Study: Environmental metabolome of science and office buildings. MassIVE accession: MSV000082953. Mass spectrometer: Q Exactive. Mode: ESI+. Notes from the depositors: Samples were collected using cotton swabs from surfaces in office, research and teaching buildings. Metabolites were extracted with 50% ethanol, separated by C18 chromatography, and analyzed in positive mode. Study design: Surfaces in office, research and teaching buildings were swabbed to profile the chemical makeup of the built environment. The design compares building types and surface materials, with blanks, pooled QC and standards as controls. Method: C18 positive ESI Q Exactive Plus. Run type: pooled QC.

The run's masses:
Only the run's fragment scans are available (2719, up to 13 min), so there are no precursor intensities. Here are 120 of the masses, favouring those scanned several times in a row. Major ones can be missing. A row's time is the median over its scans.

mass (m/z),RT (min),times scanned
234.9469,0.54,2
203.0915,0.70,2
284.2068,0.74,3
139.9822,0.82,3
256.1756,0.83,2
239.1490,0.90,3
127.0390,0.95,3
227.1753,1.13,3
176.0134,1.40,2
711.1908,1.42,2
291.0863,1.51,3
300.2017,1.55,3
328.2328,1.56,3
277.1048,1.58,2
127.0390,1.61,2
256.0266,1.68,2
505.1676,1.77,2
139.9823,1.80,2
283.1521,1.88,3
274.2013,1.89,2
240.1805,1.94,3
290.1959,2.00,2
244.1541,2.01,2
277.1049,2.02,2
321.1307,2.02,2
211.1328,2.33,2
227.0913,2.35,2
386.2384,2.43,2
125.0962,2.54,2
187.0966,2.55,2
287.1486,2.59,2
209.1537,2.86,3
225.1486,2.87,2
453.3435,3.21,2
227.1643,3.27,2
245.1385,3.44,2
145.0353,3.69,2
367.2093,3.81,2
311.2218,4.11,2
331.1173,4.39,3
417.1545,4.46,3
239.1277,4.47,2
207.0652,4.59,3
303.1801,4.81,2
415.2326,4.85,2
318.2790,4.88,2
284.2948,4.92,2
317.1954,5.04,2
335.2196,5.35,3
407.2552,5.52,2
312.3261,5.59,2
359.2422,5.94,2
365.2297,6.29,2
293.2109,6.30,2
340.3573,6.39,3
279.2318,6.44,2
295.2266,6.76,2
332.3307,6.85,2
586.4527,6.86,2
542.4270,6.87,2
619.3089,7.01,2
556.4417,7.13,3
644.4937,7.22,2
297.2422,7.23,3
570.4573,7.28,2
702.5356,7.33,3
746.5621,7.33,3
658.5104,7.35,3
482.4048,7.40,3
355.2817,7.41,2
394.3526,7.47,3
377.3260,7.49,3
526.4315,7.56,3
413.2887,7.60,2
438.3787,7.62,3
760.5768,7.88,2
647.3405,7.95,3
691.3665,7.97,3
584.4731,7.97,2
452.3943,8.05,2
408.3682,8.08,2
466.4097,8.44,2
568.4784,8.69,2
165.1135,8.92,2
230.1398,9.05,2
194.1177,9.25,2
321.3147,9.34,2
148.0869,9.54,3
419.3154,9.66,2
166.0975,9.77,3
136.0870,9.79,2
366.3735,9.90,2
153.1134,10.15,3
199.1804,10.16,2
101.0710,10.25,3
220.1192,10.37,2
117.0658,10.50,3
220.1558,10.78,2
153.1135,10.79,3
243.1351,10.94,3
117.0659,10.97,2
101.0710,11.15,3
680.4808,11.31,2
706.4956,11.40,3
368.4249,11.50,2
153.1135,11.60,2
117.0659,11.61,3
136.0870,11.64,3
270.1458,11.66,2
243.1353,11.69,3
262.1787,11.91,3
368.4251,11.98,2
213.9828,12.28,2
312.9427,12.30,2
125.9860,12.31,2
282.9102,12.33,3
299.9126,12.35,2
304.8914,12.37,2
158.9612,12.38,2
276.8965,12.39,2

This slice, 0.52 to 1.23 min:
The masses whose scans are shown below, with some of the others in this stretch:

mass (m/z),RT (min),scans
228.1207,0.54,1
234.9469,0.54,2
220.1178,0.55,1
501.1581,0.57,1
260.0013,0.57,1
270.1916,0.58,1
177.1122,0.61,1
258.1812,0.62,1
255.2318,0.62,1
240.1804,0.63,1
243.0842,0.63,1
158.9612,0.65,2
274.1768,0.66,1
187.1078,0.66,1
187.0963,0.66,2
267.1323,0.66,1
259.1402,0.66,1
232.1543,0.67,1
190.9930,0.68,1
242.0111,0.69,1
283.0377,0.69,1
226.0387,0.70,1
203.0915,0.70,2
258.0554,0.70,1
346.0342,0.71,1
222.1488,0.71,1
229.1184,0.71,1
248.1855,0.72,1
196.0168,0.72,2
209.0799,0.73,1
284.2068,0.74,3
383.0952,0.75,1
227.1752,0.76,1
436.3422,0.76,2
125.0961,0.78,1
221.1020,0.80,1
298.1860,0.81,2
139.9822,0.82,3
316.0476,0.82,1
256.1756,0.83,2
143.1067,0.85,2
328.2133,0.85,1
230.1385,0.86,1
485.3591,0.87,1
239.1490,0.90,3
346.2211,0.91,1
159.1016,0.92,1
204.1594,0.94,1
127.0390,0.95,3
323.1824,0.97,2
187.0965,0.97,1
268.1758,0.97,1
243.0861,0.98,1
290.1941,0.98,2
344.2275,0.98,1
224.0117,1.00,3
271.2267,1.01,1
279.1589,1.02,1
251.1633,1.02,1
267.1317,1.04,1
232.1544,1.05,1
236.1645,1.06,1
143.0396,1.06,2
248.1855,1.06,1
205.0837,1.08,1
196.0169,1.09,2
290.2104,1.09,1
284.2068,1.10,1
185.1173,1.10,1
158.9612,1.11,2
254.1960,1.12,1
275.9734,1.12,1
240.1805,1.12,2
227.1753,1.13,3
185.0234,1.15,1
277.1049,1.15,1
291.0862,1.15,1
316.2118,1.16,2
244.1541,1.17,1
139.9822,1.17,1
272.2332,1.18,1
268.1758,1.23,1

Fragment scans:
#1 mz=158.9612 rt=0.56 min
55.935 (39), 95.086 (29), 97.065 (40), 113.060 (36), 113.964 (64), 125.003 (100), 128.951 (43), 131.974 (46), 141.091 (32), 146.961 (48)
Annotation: Likely iron adduct ion: FeC3H5NO3+.

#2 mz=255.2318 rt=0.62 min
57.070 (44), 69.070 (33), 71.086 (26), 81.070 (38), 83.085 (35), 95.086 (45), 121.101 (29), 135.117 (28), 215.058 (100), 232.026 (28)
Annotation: Ion C16H31O2+, likely [M+H]+ of C16H30O2; structure open.
Peaks:
  57.070 = C4H9+
  69.070 = C5H9+
  71.086 = C5H11+
  81.070 = C6H9+
  83.085 = C6H11+
  95.086 = C7H11+
  121.101 = C9H13+
  135.117 = C10H15+

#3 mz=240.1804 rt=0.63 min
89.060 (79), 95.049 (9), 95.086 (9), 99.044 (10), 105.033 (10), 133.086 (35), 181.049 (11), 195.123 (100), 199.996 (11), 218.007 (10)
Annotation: Likely 3,6,9,12-Tetraoxatetradecan-1-ol, CCOCCOCCOCCOCCO (C10H22O5, [M+NH4]+). Likely class: Organooxygen compounds. A better scan would help confirm this.
Chance of each structure for C10H22O5 [M+NH4]+:
  3,6,9,12-Tetraoxatetradecan-1-ol, CCOCCOCCOCCOCCO 0.72
  not listed 0.28
Peaks:
  89.060 = C4H9O2+
  95.049 = C6H7O+
  95.086 = C7H11+
  99.044 = C5H7O2+
  195.123 = C8H19O5+

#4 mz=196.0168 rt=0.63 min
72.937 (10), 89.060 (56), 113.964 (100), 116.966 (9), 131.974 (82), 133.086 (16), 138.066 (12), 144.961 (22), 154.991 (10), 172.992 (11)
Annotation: Likely metal adduct ion.

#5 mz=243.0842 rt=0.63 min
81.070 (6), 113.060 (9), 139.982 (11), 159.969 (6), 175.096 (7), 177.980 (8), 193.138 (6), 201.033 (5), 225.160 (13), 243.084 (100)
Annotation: Low-mass fragments fit 113.060 C6H9O2+, 81.070 C6H9+.

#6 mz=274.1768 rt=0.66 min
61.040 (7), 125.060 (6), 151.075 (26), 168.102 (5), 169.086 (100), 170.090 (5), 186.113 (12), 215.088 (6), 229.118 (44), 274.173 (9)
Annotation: Ranked ion formulas (unconfirmed): C12H24N3O4+, score 0.43. Losses from the precursor: C2H7N to 229.118. Low-mass fragments fit 125.060 C7H9O2+.

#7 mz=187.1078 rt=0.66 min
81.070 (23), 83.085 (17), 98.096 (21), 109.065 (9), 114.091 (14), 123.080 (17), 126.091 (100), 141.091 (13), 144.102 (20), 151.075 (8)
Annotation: Ion C8H15N2O3+, likely [M+H]+ of C8H14N2O3; structure open.
Peaks:
  81.070 = C6H9+
  83.085 = C6H11+
  98.096 = C6H12N+
  109.065 = C7H9O+
  114.091 = C6H12NO+
  126.091 = C7H12NO+
  144.102 = C7H14NO2+

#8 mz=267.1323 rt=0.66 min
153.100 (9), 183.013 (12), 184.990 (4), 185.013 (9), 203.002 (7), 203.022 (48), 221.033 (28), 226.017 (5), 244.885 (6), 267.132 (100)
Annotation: Unknown.

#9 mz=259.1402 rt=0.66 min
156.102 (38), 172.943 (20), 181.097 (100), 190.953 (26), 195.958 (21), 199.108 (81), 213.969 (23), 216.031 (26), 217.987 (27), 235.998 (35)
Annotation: Ranked ion formulas (unconfirmed): C10H19N4O4+, score 0.08. Low-mass fragments fit 156.102 C8H14NO2+.

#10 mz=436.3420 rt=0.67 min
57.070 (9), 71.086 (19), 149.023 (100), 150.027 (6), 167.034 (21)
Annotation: Ion C26H46NO4+, likely [M+NH4]+ of C26H42O4; structure open. Likely class: Benzene and substituted derivatives.
Chance of each structure for C26H42O4 [M+NH4]+:
  Dinonyl phthalate, CCCCCCCCCOC(=O)c1ccccc1C(=O)OCCCCCCCCC 0.11
  Octyl decyl phthalate, CCCCCCCCCCOC(=O)c1ccccc1C(=O)OCCCCCCCC 0.05
  1-O-heptyl 2-O-undecyl benzene-1,2-dicarboxylate, CCCCCCCCCCCOC(=O)c1ccccc1C(=O)OCCCCCCC 0.04
  bis(2-ethylheptyl) benzene-1,2-dicarboxylate, CCCCCC(CC)COC(=O)c1ccccc1C(=O)OCC(CC)CCCCC 0.03
  not listed 0.77
Peaks:
  57.070 = C4H9+
  71.086 = C5H11+
  149.023 = C8H5O3+
  167.034 = C8H7O4+

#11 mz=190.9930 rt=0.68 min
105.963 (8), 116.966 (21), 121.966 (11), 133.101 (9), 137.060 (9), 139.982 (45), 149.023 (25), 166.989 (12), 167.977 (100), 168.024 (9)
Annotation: Likely inorganic or metal-containing ion.

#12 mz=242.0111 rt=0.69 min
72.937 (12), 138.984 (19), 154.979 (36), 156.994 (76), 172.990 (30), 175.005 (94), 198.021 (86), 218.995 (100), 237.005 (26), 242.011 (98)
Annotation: Likely iron adduct ion: FeC8H12NO4+.

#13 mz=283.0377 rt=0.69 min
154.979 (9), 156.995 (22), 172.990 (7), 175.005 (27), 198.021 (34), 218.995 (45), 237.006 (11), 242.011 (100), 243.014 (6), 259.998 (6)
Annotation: Likely iron adduct ion: FeC10H15N2O4+.

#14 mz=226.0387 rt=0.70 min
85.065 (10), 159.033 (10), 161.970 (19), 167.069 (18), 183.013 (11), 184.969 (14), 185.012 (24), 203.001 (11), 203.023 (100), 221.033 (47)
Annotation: Low-mass fragments fit 85.065 C5H9O+.

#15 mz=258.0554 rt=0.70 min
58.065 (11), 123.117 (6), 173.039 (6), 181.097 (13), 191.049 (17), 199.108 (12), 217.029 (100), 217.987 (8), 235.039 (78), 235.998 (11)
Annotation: Low-mass fragments fit 58.065 C3H8N+.

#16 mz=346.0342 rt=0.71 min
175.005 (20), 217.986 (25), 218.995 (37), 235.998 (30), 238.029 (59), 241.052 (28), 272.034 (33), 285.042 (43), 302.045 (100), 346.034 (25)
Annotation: Likely iron adduct ion: FeC12H18O8+.

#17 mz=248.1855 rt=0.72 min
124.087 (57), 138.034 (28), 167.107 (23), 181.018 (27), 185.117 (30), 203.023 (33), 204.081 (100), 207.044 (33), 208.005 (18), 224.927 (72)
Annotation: Best ion formula, uncertain: C12H26NO4+. Some main peaks are unassigned, so the spectrum may be mixed.

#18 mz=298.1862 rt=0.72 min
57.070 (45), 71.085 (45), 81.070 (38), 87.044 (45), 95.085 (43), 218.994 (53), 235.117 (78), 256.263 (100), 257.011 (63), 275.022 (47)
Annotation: Ion C12H28NO7+, likely [M+NH4]+ of C12H24O7; structure open. A better scan would help confirm this.
Peaks:
  57.070 = C4H9+
  71.085 = C5H11+
  81.070 = C6H9+
  87.044 = C4H7O2+
  95.085 = C7H11+
  235.117 = C10H19O6+

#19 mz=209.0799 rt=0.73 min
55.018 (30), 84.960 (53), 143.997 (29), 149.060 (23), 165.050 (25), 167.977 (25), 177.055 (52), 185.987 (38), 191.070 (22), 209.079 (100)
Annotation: Losses from the precursor: H2O to 191.070, CH4O to 177.055, C2H4O2 to 149.060. Low-mass fragments fit 55.018 C3H3O+.

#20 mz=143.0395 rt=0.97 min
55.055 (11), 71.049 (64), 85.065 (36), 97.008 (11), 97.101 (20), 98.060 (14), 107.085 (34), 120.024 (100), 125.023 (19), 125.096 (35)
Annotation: Low-mass fragments fit 98.060 C5H8NO+, 71.049 C4H7O+.

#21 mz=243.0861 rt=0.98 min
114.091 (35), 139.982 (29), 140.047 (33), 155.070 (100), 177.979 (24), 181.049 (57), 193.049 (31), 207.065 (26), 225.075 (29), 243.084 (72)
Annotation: Losses from the precursor: H2O to 225.075, 2 H2O to 207.065. Low-mass fragments fit 155.070 C8H11O3+.

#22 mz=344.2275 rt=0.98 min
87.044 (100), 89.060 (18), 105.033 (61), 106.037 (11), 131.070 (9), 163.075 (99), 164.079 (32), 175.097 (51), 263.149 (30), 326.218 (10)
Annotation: Likely heptaethylene glycol, OCCOCCOCCOCCOCCOCCOCCO (C14H30O8, [M+NH4]+).
Chance of each structure for C14H30O8 [M+NH4]+:
  heptaethylene glycol, OCCOCCOCCOCCOCCOCCOCCO 0.75
  not listed 0.25
Peaks:
  87.044 = C4H7O2+
  89.060 = C4H9O2+ (*CCOCCO)
  105.033 = C7H5O+
  131.070 = C6H11O3+
  163.075 = C10H11O2+
  175.097 = C8H15O4+
  263.149 = C12H23O6+
  326.218 = C14H32NO7+

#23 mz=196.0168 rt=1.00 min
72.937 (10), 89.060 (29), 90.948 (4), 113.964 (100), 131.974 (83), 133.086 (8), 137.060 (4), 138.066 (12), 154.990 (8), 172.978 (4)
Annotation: Likely iron adduct ion: FeC6H10N3O+.

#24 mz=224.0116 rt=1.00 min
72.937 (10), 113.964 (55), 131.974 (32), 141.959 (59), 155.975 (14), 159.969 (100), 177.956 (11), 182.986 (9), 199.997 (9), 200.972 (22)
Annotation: Likely iron adduct ion: FeC7H10N3O2+.

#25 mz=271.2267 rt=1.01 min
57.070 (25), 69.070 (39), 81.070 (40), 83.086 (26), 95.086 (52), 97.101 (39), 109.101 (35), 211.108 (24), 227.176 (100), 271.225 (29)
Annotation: Ion C16H31O3+, likely [M+H]+ of C16H30O3; structure open.
Peaks:
  57.070 = C4H9+
  69.070 = C5H9+
  81.070 = C6H9+
  83.086 = C6H11+
  95.086 = C7H11+
  97.101 = C7H13+
  109.101 = C8H13+
  271.225 = C16H31O3+ precursor

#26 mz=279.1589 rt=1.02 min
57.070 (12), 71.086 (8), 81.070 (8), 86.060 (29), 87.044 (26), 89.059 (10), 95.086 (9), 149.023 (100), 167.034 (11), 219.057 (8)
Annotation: Ion C16H23O4+, likely [M+H]+ of C16H22O4; structure open. Likely class: Benzene and substituted derivatives.
Chance of each structure for C16H22O4 [M+H]+:
  Octyl hydrogen phthalate, CCCCCCCCOC(=O)c1ccccc1C(=O)O 0.11
  Diisobutyl phthalate, CC(C)COC(=O)c1ccccc1C(=O)OCC(C)C 0.06
  MEHP, CCCCC(CC)COC(=O)c1ccccc1C(=O)O 0.06
  Dibutyl phthalate, CCCCOC(=O)c1ccccc1C(=O)OCCCC 0.05
  not listed 0.72
Peaks:
  57.070 = C4H9+
  71.086 = C5H11+
  81.070 = C6H9+
  87.044 = C4H7O2+
  95.086 = C7H11+
  149.023 = C8H5O3+
  167.034 = C8H7O4+

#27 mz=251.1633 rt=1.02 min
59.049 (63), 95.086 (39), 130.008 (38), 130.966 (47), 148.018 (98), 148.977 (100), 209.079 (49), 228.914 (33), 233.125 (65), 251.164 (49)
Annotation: Composition C15H23O3+; not identified further. A better scan would help confirm this.
Peaks:
  59.049 = C3H7O+
  95.086 = C7H11+
  251.164 = C15H23O3+ precursor

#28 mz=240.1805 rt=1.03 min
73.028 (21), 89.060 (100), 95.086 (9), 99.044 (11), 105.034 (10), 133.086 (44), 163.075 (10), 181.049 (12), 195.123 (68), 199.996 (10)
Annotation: Likely 3,6,9,12-Tetraoxatetradecan-1-ol, CCOCCOCCOCCOCCO (C10H22O5, [M+NH4]+). Likely class: Organooxygen compounds.
Chance of each structure for C10H22O5 [M+NH4]+:
  3,6,9,12-Tetraoxatetradecan-1-ol, CCOCCOCCOCCOCCO 0.71
  not listed 0.29
Peaks:
  73.028 = C3H5O2+
  89.060 = C4H9O2+
  95.086 = C7H11+
  99.044 = C5H7O2+
  195.123 = C8H19O5+

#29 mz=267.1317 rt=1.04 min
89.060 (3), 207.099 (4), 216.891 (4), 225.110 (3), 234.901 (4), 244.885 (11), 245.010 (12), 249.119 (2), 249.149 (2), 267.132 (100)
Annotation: Low-mass fragments fit 89.060 C4H9O2+.

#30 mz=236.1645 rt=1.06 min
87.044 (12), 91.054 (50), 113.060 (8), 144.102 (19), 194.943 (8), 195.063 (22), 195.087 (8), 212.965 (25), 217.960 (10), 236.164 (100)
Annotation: Composition C14H22NO2+; not identified further.

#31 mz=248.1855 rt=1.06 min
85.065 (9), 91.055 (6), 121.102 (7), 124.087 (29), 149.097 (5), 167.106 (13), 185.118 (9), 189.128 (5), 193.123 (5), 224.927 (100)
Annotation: Best ion formula, uncertain: C12H26NO4+. Some main peaks are unassigned, so the spectrum may be mixed.

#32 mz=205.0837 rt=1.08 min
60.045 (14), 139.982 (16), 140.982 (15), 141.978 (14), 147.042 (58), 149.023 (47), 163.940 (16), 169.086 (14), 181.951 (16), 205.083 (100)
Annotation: Best ion formula, uncertain: C10H14NaO3+. A better scan would help confirm this.

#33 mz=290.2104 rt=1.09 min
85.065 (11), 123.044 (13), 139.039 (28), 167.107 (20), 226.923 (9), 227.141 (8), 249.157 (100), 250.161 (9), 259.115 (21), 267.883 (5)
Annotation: Low-mass fragments fit 167.107 C10H15O2+, 123.044 C7H7O2+, 85.065 C5H9O+.

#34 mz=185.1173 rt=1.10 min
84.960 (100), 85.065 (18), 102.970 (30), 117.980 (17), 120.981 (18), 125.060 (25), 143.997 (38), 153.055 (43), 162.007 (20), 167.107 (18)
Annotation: Ion C10H17O3+, likely [M+H]+ of C10H16O3; structure open. Some main peaks are unassigned, so the spectrum may be mixed.

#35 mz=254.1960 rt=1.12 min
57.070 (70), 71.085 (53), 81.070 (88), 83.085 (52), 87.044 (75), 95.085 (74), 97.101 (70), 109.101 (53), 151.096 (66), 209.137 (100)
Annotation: Ion C11H28NO5+, likely [M+NH4]+ of C11H24O5; structure open.
Peaks:
  57.070 = C4H9+
  71.085 = C5H11+
  81.070 = C6H9+
  83.085 = C6H11+
  87.044 = C4H7O2+
  95.085 = C7H11+
  97.101 = C7H13+
  109.101 = C8H13+
  151.096 = C6H15O4+
  209.137 = C9H21O5+

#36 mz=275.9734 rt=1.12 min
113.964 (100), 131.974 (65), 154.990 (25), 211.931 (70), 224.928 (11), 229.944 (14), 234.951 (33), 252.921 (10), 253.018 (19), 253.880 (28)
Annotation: Likely inorganic or metal-containing ion.

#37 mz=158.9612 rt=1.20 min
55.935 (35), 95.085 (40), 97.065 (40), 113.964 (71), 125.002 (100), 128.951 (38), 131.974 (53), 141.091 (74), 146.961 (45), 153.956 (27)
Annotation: Likely iron adduct ion: FeC3H5NO3+.

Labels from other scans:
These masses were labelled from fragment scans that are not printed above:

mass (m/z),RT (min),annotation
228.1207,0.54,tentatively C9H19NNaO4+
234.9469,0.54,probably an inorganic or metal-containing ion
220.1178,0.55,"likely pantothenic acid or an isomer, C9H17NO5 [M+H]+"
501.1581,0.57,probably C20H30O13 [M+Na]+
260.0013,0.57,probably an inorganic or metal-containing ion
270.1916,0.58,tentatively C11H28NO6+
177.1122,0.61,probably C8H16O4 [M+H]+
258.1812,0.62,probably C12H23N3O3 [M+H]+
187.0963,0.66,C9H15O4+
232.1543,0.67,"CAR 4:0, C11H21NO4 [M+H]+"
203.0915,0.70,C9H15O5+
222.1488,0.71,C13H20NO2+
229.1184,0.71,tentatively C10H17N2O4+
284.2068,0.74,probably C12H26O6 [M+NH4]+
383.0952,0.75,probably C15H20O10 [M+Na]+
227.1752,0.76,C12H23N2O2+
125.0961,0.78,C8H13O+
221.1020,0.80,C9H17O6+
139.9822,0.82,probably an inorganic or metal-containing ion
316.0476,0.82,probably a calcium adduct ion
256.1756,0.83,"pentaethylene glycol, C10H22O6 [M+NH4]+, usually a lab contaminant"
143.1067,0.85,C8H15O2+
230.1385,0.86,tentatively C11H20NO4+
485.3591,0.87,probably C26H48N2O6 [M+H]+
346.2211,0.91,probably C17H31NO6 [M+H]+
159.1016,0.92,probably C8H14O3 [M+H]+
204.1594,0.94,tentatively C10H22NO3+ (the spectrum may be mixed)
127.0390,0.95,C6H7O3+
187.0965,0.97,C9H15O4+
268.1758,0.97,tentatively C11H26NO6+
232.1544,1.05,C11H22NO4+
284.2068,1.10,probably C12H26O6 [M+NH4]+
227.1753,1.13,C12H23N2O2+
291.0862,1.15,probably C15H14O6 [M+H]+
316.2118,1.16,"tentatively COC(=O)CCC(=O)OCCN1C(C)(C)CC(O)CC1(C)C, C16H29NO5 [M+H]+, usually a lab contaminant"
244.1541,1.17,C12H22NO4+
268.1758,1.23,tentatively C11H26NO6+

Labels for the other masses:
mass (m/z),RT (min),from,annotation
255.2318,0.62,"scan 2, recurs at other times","probably C16H30O2 [M+H]+ (perhaps background, or a peak's tail)"
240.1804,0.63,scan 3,"likely 3,6,9,12-Tetraoxatetradecan-1-ol, C10H22O5 [M+NH4]+, usually a lab contaminant"
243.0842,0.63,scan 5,unassigned
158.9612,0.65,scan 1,probably an iron adduct ion
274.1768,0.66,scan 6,unassigned
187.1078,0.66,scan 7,probably C8H14N2O3 [M+H]+
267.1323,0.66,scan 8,unassigned
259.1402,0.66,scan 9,unassigned
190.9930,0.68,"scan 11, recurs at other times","probably an inorganic or metal-containing ion (perhaps background, or a peak's tail)"
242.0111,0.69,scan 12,probably an iron adduct ion
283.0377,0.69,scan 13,probably an iron adduct ion
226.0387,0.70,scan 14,unassigned
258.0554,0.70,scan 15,unassigned
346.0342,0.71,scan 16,probably an iron adduct ion
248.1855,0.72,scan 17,tentatively C12H26NO4+ (the spectrum may be mixed)
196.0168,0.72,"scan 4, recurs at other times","probably a metal adduct ion (perhaps background, or a peak's tail)"
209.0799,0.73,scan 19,unassigned
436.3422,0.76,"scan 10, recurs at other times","probably C26H42O4 [M+NH4]+ (perhaps background, or a peak's tail)"
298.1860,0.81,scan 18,probably C12H24O7 [M+NH4]+
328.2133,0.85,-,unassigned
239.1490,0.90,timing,"probably [M+H]+ of the molecule that gives 256.1756 (pentaethylene glycol), usually a lab contaminant"
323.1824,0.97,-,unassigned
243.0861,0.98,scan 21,unassigned
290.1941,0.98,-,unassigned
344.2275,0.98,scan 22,"likely heptaethylene glycol, C14H30O8 [M+NH4]+, usually a lab contaminant"
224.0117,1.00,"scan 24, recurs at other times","probably an iron adduct ion (perhaps background, or a peak's tail)"
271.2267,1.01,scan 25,probably C16H30O3 [M+H]+
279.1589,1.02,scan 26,probably C16H22O4 [M+H]+
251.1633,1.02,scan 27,probably C15H23O3+
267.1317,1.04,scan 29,unassigned
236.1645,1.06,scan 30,probably C14H22NO2+
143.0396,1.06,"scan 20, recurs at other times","unassigned (perhaps background, or a peak's tail)"
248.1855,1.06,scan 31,tentatively C12H26NO4+ (the spectrum may be mixed)
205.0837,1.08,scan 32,tentatively C10H14NaO3+
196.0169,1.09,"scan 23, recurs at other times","probably an iron adduct ion (perhaps background, or a peak's tail)"
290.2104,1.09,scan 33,unassigned
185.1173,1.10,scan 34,probably C10H16O3 [M+H]+ (the spectrum may be mixed)
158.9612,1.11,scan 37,probably an iron adduct ion
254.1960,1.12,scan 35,probably C11H24O5 [M+NH4]+
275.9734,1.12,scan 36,probably an inorganic or metal-containing ion
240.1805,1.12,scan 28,"likely 3,6,9,12-Tetraoxatetradecan-1-ol, C10H22O5 [M+NH4]+, usually a lab contaminant"
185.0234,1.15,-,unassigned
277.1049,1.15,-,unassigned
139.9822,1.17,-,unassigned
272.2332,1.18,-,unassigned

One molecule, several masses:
- At 0.83 min, 2 masses probably come from one molecule, pentaethylene glycol (C10H22O6), usually a lab contaminant: 256.1756 [M+NH4]+ and 239.1490 [M+H]+.